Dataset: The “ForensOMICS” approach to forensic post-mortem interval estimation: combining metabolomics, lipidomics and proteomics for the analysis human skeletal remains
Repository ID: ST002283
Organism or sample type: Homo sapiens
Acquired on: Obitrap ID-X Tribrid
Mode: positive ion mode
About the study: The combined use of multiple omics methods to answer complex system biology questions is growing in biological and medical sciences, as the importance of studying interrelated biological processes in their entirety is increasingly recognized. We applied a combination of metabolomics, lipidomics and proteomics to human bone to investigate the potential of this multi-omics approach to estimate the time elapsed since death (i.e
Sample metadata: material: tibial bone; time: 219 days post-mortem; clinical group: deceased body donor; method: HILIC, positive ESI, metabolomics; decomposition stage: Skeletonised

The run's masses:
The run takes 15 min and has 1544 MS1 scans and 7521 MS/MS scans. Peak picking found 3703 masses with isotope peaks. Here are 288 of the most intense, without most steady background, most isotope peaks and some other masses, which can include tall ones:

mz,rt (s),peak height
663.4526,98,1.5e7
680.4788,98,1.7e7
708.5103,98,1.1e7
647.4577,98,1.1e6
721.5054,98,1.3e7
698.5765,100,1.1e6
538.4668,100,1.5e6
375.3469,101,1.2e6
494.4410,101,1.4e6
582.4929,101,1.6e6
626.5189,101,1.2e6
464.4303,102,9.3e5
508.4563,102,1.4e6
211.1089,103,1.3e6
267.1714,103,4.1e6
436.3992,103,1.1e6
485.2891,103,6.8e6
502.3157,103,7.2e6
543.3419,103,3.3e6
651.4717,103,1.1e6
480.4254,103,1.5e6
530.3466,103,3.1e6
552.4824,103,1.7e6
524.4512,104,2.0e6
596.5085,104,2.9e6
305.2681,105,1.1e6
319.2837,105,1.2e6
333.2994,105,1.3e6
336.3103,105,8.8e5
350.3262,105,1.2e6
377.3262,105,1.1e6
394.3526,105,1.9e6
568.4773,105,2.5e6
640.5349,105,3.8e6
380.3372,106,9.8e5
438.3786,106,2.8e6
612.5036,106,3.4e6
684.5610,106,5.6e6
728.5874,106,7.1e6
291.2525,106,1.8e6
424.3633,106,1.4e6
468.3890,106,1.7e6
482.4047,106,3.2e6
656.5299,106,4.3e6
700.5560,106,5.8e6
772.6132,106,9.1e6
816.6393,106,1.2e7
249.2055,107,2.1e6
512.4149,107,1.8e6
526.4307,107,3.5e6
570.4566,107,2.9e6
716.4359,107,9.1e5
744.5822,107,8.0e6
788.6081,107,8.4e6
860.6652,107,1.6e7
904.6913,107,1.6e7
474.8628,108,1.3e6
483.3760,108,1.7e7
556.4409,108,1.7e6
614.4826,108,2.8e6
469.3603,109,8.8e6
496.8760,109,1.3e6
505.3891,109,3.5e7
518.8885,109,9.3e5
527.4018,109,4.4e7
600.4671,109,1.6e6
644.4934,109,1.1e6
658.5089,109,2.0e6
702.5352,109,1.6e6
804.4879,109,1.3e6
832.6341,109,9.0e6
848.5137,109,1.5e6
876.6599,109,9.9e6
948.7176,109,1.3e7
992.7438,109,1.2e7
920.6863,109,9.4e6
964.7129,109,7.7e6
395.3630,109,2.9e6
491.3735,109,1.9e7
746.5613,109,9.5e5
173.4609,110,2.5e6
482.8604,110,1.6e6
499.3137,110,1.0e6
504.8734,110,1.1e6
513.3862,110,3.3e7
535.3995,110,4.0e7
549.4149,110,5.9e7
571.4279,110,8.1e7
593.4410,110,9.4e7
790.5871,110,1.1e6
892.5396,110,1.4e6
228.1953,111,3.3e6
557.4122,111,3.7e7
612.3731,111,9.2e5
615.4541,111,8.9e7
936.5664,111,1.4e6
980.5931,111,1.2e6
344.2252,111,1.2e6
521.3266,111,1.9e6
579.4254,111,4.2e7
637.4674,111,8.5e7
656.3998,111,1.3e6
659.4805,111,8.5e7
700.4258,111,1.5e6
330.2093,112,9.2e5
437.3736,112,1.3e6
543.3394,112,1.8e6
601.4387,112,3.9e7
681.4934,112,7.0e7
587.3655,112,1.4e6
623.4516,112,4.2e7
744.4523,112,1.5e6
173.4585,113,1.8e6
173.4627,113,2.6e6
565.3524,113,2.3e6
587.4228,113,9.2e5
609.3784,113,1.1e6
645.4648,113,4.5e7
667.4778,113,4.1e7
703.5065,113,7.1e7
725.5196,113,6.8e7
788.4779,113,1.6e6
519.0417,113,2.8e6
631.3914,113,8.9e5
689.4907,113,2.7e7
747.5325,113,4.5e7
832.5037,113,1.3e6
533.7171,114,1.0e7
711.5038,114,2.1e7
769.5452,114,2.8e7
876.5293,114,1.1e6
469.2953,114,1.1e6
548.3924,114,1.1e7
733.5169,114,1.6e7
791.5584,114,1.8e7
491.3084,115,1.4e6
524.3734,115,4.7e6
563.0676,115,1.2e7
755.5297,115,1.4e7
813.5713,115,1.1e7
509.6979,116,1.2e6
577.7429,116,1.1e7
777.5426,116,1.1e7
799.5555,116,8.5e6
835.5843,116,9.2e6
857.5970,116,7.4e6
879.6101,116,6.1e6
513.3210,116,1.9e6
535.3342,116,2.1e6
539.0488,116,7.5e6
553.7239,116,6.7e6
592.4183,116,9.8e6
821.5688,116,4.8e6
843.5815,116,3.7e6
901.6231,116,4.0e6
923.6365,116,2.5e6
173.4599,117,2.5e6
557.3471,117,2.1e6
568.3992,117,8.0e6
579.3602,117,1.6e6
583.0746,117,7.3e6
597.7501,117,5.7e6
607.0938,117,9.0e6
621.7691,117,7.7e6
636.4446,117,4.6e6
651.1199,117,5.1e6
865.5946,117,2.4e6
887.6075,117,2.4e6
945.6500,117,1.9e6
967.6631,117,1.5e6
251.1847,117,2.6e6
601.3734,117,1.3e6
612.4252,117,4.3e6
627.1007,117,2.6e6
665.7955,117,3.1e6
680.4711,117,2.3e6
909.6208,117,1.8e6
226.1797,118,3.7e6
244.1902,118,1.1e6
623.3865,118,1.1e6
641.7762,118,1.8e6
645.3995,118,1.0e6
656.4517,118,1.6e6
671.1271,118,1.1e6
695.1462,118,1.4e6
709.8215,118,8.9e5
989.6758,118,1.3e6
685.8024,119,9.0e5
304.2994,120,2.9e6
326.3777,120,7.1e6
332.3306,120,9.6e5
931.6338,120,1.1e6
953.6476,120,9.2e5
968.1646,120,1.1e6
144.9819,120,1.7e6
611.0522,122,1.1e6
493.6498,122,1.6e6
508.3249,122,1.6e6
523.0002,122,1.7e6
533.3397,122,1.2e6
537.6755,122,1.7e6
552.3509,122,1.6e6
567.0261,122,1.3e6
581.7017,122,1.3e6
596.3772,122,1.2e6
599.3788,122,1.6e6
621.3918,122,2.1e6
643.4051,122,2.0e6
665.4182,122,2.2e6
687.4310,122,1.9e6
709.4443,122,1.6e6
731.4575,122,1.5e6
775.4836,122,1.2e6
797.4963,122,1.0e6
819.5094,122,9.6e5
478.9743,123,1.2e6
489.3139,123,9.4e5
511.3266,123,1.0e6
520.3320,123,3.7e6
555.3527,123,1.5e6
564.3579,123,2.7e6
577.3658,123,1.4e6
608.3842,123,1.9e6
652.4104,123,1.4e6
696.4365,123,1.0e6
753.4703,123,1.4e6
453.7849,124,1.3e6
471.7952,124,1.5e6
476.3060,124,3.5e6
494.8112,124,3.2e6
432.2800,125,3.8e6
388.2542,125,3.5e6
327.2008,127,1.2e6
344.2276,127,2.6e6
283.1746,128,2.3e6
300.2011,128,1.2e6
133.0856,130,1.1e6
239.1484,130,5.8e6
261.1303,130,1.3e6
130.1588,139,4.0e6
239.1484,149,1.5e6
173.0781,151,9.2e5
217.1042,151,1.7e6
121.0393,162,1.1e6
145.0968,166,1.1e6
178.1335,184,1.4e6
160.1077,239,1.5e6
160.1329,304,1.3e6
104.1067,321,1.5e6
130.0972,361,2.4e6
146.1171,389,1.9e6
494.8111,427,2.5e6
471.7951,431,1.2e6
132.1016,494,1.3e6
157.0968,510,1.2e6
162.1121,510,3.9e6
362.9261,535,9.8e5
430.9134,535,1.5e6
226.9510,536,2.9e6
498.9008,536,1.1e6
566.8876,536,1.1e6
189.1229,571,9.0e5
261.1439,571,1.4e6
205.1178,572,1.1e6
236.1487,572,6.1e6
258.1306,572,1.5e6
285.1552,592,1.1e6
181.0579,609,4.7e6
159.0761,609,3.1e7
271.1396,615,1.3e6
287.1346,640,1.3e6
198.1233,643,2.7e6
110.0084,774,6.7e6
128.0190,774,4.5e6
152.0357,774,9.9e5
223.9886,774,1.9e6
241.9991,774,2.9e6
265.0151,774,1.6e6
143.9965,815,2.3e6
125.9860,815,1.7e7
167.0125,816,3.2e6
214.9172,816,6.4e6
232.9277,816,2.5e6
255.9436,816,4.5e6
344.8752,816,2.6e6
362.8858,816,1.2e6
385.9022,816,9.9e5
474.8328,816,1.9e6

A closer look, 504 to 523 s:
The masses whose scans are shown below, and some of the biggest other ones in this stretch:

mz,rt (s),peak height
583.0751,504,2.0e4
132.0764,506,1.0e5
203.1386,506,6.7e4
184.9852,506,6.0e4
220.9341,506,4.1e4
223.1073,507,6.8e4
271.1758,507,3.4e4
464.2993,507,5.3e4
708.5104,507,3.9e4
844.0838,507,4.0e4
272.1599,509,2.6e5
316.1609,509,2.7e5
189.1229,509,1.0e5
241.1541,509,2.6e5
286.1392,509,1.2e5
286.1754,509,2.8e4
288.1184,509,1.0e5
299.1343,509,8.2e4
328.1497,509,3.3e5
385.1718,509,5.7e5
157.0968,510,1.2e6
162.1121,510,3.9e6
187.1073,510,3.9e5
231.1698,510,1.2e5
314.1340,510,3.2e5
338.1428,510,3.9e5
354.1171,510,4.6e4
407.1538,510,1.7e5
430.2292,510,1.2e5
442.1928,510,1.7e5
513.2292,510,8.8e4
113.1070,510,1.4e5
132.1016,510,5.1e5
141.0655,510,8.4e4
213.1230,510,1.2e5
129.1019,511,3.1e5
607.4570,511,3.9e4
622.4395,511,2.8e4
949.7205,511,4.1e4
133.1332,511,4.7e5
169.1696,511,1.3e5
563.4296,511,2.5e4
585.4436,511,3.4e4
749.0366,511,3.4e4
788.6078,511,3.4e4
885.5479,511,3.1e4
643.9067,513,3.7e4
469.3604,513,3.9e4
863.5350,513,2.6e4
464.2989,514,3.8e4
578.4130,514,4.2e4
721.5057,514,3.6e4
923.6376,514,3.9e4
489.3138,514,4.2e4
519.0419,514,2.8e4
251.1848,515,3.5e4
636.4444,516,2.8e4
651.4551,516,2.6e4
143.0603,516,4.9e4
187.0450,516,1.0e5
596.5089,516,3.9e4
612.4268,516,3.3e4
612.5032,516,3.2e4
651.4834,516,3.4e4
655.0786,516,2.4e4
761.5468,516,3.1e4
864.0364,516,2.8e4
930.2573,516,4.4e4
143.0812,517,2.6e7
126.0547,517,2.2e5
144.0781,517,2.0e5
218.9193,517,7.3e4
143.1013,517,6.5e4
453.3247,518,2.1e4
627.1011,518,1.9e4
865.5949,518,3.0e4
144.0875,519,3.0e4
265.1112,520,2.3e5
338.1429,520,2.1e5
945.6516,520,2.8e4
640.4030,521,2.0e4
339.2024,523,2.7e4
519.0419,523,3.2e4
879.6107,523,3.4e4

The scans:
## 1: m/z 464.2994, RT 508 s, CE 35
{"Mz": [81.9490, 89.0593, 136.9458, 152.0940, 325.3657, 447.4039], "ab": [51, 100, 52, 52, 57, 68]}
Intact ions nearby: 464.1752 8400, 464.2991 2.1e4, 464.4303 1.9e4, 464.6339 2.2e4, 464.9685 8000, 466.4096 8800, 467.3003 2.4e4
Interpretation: Ion formula probably C26H42NO6+. Some main peaks are unassigned, so the spectrum may be mixed. The spectrum may be mixed.

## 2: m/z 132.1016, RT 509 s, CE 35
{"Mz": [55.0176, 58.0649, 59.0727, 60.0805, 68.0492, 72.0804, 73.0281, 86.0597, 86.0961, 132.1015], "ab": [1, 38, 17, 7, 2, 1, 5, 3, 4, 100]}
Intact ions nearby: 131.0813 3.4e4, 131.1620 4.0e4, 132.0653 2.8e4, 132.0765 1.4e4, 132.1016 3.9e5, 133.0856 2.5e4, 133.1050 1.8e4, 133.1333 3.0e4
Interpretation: [M+H]+ of C6H13NO2; probably Beta-alanine betaine, C[N+](C)(C)CCC(=O)[O-] or a near isomer.
Peak assignments:
58.0649 C3H8N+ dimethyliminium
60.0805 C3H10N+ protonated trimethylamine
68.0492 C4H6N+
73.0281 C3H5O2+ (C3H9N lost)
86.0597 C4H8NO+ (C2H6O lost)
86.0961 C5H12N+ (CH2O2 lost)
132.1015 precursor

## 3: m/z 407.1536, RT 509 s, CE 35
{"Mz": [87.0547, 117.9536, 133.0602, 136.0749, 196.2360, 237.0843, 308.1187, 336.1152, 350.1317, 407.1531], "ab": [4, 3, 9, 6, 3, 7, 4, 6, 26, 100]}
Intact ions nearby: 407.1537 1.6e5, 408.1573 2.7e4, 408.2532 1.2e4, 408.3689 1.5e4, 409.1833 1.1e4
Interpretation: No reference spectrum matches. No confident formula.

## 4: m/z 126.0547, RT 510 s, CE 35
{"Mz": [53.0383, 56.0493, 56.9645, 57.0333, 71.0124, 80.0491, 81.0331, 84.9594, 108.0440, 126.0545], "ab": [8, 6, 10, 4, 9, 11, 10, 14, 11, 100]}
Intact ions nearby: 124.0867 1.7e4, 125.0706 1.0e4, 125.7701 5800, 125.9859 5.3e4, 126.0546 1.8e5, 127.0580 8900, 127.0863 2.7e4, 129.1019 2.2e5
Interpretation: C6H8NO2+; most likely C6H7NO2 as [M+H]+. No structure assigned.
Structure candidates for C6H7NO2 [M+H]+, most likely first:
2-methyl-4H-1,4-oxazepin-5-one, CC1=CNC(=O)C=CO1 0.05
5-hydroxy-2-methyl-3H-pyridin-4-one, CC1=NC=C(O)C(=O)C1 0.04
5-hydroxy-6-methyl-3H-pyridin-4-one, CC1=C(O)C(=O)CC=N1 0.03
not listed 0.88
Peak assignments:
53.0383 C4H5+ (C2H3NO2 lost)
56.0493 C3H6N+ (C3H2O2 lost)
57.0333 C3H5O+ (C3H3NO lost)
71.0124 C3H3O2+ (C3H5N lost)
80.0491 C5H6N+ (CH2O2 lost)
81.0331 C5H5O+ (CH3NO lost)
108.0440 C6H6NO+ (H2O lost)
126.0545 precursor

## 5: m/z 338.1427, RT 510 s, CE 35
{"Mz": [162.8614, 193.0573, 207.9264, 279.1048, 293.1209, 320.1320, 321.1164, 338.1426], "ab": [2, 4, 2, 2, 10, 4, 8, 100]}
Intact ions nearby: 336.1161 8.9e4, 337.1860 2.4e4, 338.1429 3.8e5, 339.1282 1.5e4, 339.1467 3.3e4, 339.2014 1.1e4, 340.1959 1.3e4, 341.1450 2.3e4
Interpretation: C12H21N5NaO5+; most likely C12H21N5O5 as [M+Na]+. No structure assigned.
Structure candidates for C12H21N5O5 [M+Na]+, most likely first:
N2-Acetyl-glutaminyl-glutamamide, CC(=O)NC(CCC(N)=O)C(=O)NC(CCC(N)=O)C(N)=O 0.38
not listed 0.62
Peak assignments:
193.0573 C7H10N2NaO3+ (C5H11N3O2 lost)
279.1048 C10H16N4NaO4+ (C2H5NO lost)
293.1209 C11H18N4NaO4+ (CH3NO lost)
320.1320 C12H19N5NaO4+ (H2O lost)
321.1164 C12H18N4NaO5+ (NH3 lost)
338.1426 precursor

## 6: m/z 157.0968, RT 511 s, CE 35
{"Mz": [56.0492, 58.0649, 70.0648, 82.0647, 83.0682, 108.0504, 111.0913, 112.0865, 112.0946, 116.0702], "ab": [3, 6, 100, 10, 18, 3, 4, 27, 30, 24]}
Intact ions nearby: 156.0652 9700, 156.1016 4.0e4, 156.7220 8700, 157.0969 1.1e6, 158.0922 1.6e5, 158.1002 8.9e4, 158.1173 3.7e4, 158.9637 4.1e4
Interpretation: C7H13N2O2+; most likely C7H12N2O2 as [M+H]+. No structure assigned.
Peak assignments:
58.0649 C3H8N+ (C4H5NO2 lost)
70.0648 C4H8N+ (C3H5NO2 lost)
82.0647 C5H8N+ (C2H5NO2 lost)
111.0913 C6H11N2+ (CH2O2 lost)
116.0702 C5H10NO2+ (C2H3N lost)

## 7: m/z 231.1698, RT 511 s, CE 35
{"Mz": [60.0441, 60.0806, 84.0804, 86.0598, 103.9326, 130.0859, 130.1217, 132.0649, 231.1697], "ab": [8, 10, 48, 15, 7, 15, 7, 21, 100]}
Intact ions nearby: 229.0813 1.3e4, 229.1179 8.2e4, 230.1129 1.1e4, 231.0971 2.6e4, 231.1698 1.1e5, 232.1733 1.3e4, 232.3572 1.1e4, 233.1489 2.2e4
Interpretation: Composition C11H23N2O3+; not identified further.
Peak assignments:
60.0441 C2H6NO+ (C9H17NO2 lost)
60.0806 C3H10N+ (C8H13NO3 lost)
84.0804 C5H10N+ (C6H13NO3 lost)
86.0598 C4H8NO+ (C7H15NO2 lost)
130.0859 C6H12NO2+ (C5H11NO lost)
130.1217 C7H16NO+ (C4H7NO2 lost)
132.0649 C5H10NO3+ (C6H13N lost)
231.1697 precursor

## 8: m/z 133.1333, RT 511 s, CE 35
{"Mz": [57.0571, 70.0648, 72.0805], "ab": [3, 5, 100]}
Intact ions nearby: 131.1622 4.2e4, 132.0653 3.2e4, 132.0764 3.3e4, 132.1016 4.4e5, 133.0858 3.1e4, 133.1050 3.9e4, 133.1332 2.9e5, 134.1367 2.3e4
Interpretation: Composition C6H17N2O+; not identified further.
Peak assignments:
70.0648 C4H8N+
72.0805 C4H10N+ (C2H7NO lost)

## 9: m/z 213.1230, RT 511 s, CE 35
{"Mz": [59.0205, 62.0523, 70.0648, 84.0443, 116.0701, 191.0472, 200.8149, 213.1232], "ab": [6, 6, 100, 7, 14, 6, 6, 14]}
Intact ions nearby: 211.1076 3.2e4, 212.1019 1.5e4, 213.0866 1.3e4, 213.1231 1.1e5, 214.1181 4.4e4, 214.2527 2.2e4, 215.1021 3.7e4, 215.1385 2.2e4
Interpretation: Tentatively Pro-Pro, O=C(O)C1CCCN1C(=O)C1CCCN1 or a related isomer (C10H16N2O3, [M+H]+).
Peak assignments:
70.0648 C4H8N+ (C6H9NO3 lost)
84.0443 C4H6NO+ (C6H11NO2 lost)
116.0701 C5H10NO2+ (C5H7NO lost)
213.1232 precursor

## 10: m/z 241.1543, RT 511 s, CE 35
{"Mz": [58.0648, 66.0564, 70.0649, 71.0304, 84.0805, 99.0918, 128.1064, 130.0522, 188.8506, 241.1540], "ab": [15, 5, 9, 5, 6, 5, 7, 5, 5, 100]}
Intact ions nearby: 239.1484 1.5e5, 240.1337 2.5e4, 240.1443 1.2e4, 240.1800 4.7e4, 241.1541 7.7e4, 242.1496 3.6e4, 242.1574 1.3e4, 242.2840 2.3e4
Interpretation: Ion formula probably C12H21N2O3+.
Peak assignments:
58.0648 C3H8N+ (C9H13NO3 lost)
70.0649 C4H8N+ (C8H13NO3 lost)
84.0805 C5H10N+ (C7H11NO3 lost)
99.0918 C5H11N2+ (C7H10O3 lost)
128.1064 C7H14NO+ (C5H7NO2 lost)
130.0522 C8H6N2+•
241.1540 precursor

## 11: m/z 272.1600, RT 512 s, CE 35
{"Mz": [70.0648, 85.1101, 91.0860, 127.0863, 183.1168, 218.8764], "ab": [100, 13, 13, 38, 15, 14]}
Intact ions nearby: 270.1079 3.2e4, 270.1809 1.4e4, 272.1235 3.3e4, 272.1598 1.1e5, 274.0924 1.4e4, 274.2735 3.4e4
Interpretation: Ion formula probably C12H22N3O4+.
Structure candidates for C12H21N3O4 [M+H]+, most likely first:
Val-Pro-Gly, CC(C)C(N)C(=O)N1CCCC1C(=O)NCC(=O)O 0.06
Gly-Pro-Val, CC(C)C(NC(=O)C1CCCN1C(=O)CN)C(=O)O 0.04
CCCC(NC(=O)CNC(=O)C1CCCN1)C(=O)O (in silico) 0.03
not listed 0.87
Peak assignments:
70.0648 C4H8N+
91.0860 C3H11N2O+ (C9H11NO3 lost)
127.0863 C6H11N2O+ (C6H11NO3 lost)

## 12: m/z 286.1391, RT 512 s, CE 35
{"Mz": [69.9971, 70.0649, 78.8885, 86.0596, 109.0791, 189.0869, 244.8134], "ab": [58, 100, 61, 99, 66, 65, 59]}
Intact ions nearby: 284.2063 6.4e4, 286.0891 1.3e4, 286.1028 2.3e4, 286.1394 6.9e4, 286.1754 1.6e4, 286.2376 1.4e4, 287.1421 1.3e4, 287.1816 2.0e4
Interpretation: Ion formula probably C12H20N3O5+.
Structure candidates for C12H19N3O5 [M+H]+, most likely first:
Glycyl-prolyl-hydroxyproline, NCC(=O)N1CCCC1C(=O)N1CC(O)CC1C(=O)O 0.42
not listed 0.58
Peak assignments:
70.0649 C4H8N+
86.0596 C4H8NO+
189.0869 C7H13N2O4+ (C5H7NO lost)

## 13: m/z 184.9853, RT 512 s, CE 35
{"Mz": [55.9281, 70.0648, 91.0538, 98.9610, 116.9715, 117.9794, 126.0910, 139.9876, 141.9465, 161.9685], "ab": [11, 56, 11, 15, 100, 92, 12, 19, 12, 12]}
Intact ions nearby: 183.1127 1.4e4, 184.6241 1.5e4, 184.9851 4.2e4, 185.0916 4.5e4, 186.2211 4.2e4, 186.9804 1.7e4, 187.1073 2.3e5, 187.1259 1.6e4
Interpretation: Likely inorganic or metal-containing ion. The spectrum may be mixed.

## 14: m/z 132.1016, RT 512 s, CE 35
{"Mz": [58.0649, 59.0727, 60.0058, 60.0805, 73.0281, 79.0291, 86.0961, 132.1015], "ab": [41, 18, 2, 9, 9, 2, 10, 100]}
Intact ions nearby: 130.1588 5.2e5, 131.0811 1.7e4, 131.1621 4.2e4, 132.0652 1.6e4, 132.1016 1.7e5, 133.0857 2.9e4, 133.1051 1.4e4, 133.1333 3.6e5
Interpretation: [M+H]+ of C6H13NO2; probably Beta-alanine betaine, C[N+](C)(C)CCC(=O)[O-] or a near isomer.
Peak assignments:
58.0649 C3H8N+ dimethyliminium
60.0805 C3H10N+ protonated trimethylamine
73.0281 C3H5O2+ (C3H9N lost)
86.0961 C5H12N+ (CH2O2 lost)
132.1015 precursor

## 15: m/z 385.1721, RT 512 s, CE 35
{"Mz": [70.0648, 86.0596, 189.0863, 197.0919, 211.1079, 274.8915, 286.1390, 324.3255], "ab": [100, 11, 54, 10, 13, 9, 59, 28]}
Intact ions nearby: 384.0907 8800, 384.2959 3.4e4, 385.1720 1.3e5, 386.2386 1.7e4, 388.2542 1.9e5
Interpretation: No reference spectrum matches. No confident formula.

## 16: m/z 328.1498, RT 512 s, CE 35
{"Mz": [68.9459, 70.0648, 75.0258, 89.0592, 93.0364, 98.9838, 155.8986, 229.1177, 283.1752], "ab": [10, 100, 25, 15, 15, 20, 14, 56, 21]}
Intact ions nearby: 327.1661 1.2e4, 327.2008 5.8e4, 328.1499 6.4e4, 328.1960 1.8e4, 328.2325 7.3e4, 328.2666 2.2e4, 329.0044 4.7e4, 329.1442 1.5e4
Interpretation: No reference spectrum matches. Formula candidates: C14H22N3O6+ 0.13. The spectrum may be mixed.

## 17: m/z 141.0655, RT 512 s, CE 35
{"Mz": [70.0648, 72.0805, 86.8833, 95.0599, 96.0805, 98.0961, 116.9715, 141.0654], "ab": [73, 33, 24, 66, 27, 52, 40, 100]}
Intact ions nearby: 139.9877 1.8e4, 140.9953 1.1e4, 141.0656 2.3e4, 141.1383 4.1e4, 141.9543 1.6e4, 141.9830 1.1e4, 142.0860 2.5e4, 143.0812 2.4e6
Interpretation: C6H9N2O2+; most likely C6H8N2O2 as [M+H]+. No structure assigned. The spectrum may be mixed.

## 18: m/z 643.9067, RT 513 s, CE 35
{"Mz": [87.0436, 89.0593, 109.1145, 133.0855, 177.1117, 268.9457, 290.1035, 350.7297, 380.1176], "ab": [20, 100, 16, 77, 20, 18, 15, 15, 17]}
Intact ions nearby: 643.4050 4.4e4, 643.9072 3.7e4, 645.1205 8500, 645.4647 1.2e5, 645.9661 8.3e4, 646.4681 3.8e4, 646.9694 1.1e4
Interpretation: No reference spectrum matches. No confident formula. The spectrum may be mixed.

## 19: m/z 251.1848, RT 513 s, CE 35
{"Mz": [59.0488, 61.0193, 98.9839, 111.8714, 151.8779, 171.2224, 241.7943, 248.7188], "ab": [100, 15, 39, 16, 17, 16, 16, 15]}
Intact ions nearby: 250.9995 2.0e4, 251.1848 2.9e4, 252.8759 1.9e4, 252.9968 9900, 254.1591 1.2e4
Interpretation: Ion formula probably C12H27O5+. Some main peaks are unassigned, so the spectrum may be mixed.

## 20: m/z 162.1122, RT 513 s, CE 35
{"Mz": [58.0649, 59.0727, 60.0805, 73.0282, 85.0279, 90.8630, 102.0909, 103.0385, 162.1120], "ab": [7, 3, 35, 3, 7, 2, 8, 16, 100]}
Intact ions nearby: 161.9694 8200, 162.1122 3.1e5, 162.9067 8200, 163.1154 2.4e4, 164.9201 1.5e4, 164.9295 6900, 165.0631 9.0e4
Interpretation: Composition C7H16NO3+; not identified further.
Peak assignments:
58.0649 C3H8N+ (C4H8O3 lost)
60.0805 C3H10N+ (C4H6O3 lost)
73.0282 C3H5O2+ (C4H11NO lost)
85.0279 C4H5O2+
102.0909 C5H12NO+ (C2H4O2 lost)
103.0385 C4H7O3+ (C3H9N lost)
162.1120 precursor

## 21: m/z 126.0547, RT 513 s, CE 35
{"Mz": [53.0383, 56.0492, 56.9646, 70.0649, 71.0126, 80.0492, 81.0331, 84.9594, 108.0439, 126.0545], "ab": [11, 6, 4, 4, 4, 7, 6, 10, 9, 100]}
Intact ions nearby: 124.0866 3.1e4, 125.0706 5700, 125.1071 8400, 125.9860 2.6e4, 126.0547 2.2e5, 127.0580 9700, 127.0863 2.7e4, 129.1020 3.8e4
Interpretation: C6H8NO2+; most likely C6H7NO2 as [M+H]+. No structure assigned.
Structure candidates for C6H7NO2 [M+H]+, most likely first:
2-methyl-4H-1,4-oxazepin-5-one, CC1=CNC(=O)C=CO1 0.05
5-hydroxy-2-methyl-3H-pyridin-4-one, CC1=NC=C(O)C(=O)C1 0.04
5-hydroxy-6-methyl-3H-pyridin-4-one, CC1=C(O)C(=O)CC=N1 0.03
not listed 0.88
Peak assignments:
53.0383 C4H5+ (C2H3NO2 lost)
56.0492 C3H6N+ (C3H2O2 lost)
70.0649 C4H8N+ (C2O2 lost)
71.0126 C3H3O2+ (C3H5N lost)
80.0492 C5H6N+ (CH2O2 lost)
81.0331 C5H5O+ (CH3NO lost)
108.0439 C6H6NO+ (H2O lost)
126.0545 precursor

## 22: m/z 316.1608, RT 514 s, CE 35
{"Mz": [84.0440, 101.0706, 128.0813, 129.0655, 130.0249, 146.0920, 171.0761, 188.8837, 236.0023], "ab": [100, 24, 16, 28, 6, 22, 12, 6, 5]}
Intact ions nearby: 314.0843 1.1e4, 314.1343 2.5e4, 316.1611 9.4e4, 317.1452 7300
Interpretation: Elutes with scan 5, and the two masses fit one molecule, C12H21N5O5, as [M+Na]+ there and [M+H]+ here. [M+H]+ of C12H21N5O5; probably N2-Acetyl-glutaminyl-glutamamide, CC(=O)NC(CCC(N)=O)C(=O)NC(CCC(N)=O)C(N)=O or a near isomer.
Peak assignments:
84.0440 C4H6NO+
101.0706 C4H9N2O+
128.0813 C5H10N3O+ (C7H12N2O4 lost)
129.0655 C5H9N2O2+ (C7H13N3O3 lost)
130.0249 C3H4N3O3+ (C9H18N2O2 lost)
146.0920 C5H12N3O2+ (C7H10N2O3 lost)
171.0761 C7H11N2O3+ (C5H11N3O2 lost)

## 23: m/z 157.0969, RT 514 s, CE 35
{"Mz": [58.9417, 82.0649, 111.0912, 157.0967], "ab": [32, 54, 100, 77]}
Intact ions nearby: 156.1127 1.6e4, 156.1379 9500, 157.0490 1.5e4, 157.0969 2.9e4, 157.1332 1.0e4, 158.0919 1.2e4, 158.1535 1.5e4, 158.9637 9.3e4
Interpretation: C7H13N2O2+; most likely C7H12N2O2 as [M+H]+. No structure assigned.
Structure candidates for C7H12N2O2 [M+H]+, most likely first:
2-(4-cyanobutylamino)acetic acid, N#CCCCCNCC(=O)O 0.15
not listed 0.85
Peak assignments:
82.0649 C5H8N+ (C2H5NO2 lost)
111.0912 C6H11N2+ (CH2O2 lost)
157.0967 precursor

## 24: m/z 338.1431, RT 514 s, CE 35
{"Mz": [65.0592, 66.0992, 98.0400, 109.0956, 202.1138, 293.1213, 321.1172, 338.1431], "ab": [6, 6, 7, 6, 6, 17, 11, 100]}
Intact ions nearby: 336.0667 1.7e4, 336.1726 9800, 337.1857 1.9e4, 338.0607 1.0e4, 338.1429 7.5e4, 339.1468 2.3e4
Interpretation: Composition C12H21N5NaO5+; not identified further. This ion alone may not settle the call.

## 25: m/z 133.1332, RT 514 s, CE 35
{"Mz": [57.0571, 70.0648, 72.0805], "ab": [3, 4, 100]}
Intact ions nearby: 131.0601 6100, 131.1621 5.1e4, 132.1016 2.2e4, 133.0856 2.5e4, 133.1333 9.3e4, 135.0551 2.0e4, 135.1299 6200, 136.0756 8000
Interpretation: C6H17N2O+; most likely C6H16N2O as [M+H]+. No structure assigned.
Structure candidates for C6H16N2O [M+H]+, most likely first:
2-(dimethylamino)-N,N-dimethylethanamine oxide, CN(C)CC[N+](C)(C)[O-] (in silico) 0.06
2-[2-(dimethylamino)ethoxy]ethanamine, CN(C)CCOCCN 0.05
not listed 0.89
Peak assignments:
72.0805 C4H10N+ (C2H7NO lost)

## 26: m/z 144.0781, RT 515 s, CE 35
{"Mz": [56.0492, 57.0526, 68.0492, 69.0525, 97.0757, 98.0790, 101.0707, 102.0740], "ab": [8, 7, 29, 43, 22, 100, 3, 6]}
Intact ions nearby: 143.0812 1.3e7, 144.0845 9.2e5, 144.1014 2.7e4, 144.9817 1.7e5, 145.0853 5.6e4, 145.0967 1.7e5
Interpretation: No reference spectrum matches. No confident formula. The spectrum may be mixed.

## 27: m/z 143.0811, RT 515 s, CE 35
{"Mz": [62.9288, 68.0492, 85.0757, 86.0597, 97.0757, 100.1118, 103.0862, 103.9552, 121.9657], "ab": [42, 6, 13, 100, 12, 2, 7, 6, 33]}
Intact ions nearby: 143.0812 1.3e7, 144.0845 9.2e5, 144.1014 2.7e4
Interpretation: Composition C6H11N2O2+; not identified further.
Peak assignments:
68.0492 C4H6N+ (C2H5NO2 lost)
85.0757 C4H9N2+ (C2H2O2 lost)
86.0597 C4H8NO+ (C2H3NO lost)
97.0757 C5H9N2+ (CH2O2 lost)

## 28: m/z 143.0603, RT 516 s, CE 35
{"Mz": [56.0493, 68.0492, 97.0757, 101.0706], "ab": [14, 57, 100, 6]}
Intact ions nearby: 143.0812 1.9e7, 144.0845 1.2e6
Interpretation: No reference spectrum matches. No confident formula. The spectrum may be mixed.

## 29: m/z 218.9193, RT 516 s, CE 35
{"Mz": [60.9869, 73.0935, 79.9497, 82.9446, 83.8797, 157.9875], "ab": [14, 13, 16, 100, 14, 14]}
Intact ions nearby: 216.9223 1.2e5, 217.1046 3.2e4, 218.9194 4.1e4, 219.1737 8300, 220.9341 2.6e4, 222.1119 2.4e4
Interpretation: Likely inorganic or metal-containing ion.

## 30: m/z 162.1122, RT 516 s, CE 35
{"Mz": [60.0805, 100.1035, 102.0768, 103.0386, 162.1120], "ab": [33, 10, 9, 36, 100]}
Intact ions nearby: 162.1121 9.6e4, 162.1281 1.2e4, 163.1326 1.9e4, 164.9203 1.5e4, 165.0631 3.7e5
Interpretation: Composition C7H16NO3+; not identified further.
Peak assignments:
60.0805 C3H10N+ (C4H6O3 lost)
103.0386 C4H7O3+ (C3H9N lost)
162.1120 precursor

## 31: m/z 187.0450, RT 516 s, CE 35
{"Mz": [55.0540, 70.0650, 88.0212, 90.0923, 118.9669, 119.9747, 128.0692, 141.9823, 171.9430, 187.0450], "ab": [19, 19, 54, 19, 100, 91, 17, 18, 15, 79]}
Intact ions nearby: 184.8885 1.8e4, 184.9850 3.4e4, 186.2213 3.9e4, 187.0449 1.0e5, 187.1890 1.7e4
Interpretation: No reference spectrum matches. No confident formula.

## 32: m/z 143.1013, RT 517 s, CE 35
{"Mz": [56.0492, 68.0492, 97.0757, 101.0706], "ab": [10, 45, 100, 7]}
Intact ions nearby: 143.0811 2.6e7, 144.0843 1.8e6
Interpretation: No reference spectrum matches. No confident formula. The spectrum may be mixed.

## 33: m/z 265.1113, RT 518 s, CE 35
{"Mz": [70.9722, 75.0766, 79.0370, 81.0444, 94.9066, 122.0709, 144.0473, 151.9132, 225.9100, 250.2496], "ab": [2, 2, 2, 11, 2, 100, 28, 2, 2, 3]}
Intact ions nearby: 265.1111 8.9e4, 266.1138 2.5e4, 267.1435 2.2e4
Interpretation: Composition C12H17N4OS+; not identified further.
Peak assignments:
81.0444 C4H5N2+ (C8H12N2OS lost)
122.0709 C6H8N3+ (C6H9NOS lost)
144.0473 C6H10NOS+ (C6H7N3 lost)

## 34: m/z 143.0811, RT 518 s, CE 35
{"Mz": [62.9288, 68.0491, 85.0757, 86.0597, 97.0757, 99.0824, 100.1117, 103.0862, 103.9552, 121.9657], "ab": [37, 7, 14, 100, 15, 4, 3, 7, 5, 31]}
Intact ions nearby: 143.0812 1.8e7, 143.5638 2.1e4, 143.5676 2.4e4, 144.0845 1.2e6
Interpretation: Composition C6H11N2O2+; not identified further.
Peak assignments:
68.0491 C4H6N+ (C2H5NO2 lost)
85.0757 C4H9N2+ (C2H2O2 lost)
86.0597 C4H8NO+ (C2H3NO lost)
97.0757 C5H9N2+ (CH2O2 lost)

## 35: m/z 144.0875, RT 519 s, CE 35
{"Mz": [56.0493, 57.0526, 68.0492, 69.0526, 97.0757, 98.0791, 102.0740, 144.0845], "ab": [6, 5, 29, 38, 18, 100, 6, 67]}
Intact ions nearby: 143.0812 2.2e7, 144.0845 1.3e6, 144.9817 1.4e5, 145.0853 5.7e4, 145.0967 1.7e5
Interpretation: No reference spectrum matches. No confident formula. The spectrum may be mixed.

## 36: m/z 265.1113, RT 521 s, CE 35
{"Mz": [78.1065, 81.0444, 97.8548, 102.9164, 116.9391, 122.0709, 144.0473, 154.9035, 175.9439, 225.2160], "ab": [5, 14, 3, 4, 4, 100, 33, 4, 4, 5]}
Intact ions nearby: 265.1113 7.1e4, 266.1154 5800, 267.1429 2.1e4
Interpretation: Composition C12H17N4OS+; not identified further. Likely class: Diazines.
Peak assignments:
81.0444 C4H5N2+ (C8H12N2OS lost)
122.0709 C6H8N3+ (C6H9NOS lost)
144.0473 C6H10NOS+ (C6H7N3 lost)

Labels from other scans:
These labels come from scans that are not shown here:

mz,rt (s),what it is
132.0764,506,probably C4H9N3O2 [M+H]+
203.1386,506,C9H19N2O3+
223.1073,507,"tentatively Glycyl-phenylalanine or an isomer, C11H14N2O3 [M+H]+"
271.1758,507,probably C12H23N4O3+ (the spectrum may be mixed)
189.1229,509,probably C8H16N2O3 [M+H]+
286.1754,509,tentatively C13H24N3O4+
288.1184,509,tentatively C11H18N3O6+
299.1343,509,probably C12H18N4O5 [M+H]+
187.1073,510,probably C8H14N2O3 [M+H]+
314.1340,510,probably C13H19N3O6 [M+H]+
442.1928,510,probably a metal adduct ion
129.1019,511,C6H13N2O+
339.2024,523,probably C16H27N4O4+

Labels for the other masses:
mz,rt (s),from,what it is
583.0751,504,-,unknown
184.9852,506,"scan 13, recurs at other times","probably an inorganic or metal-containing ion (perhaps background, or a peak's tail)"
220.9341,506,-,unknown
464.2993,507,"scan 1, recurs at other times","tentatively C26H42NO6+ (the spectrum may be mixed) (perhaps background, or a peak's tail)"
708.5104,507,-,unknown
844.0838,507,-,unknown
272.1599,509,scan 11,tentatively C12H22N3O4+
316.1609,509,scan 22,"likely N2-Acetyl-glutaminyl-glutamamide or an isomer, C12H21N5O5 [M+H]+"
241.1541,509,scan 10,tentatively C12H21N2O3+
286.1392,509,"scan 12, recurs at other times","tentatively C12H20N3O5+ (perhaps background, or a peak's tail)"
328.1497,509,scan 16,unknown
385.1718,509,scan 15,unknown
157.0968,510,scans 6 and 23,probably C7H12N2O2 [M+H]+
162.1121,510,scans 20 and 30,C7H16NO3+
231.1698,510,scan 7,C11H23N2O3+
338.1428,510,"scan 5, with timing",probably [M+Na]+ of the molecule that gives 316.1609 (likely N2-Acetyl-glutaminyl-glutamamide or an isomer)
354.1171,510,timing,probably [M+K]+ of the molecule that gives 316.1609 (likely N2-Acetyl-glutaminyl-glutamamide or an isomer)
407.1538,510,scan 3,unknown
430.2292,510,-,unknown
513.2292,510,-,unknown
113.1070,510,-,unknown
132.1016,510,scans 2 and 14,"likely Beta-alanine betaine or an isomer, C6H13NO2 [M+H]+"
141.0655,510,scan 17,probably C6H8N2O2 [M+H]+ (the spectrum may be mixed)
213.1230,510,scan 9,"tentatively Pro-Pro or an isomer, C10H16N2O3 [M+H]+"
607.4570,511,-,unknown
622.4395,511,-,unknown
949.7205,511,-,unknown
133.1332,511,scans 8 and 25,probably C6H16N2O [M+H]+
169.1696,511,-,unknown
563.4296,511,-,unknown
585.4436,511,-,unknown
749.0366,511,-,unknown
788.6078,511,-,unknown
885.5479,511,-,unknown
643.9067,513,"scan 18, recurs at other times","unknown (perhaps background, or a peak's tail)"
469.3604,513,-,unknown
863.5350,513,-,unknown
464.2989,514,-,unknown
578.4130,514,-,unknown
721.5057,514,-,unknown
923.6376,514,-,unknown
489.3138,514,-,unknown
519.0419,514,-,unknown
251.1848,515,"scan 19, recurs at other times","tentatively C12H27O5+ (the spectrum may be mixed) (perhaps background, or a peak's tail)"
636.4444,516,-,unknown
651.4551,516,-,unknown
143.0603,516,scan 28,unknown
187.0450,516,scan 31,unknown
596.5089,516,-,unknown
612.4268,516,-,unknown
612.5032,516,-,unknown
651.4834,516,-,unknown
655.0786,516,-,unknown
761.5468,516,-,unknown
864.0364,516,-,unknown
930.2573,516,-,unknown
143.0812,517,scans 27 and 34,C6H11N2O2+
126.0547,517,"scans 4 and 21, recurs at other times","probably C6H7NO2 [M+H]+ (perhaps background, or a peak's tail)"
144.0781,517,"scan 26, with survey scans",probably an isotope peak of 143.0812
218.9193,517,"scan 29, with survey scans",probably an isotope peak of 216.9223
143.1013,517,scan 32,unknown
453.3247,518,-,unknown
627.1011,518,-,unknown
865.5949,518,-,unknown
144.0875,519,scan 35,unknown
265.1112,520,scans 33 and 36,C12H17N4OS+
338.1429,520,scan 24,probably C12H21N5NaO5+
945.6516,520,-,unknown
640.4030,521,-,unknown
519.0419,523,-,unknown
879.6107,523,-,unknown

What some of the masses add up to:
- At 509 s, 3 masses probably come from one molecule, likely N2-Acetyl-glutaminyl-glutamamide or an isomer (C12H21N5O5): 316.1609 [M+H]+, 338.1428 [M+Na]+ and 354.1171 [M+K]+.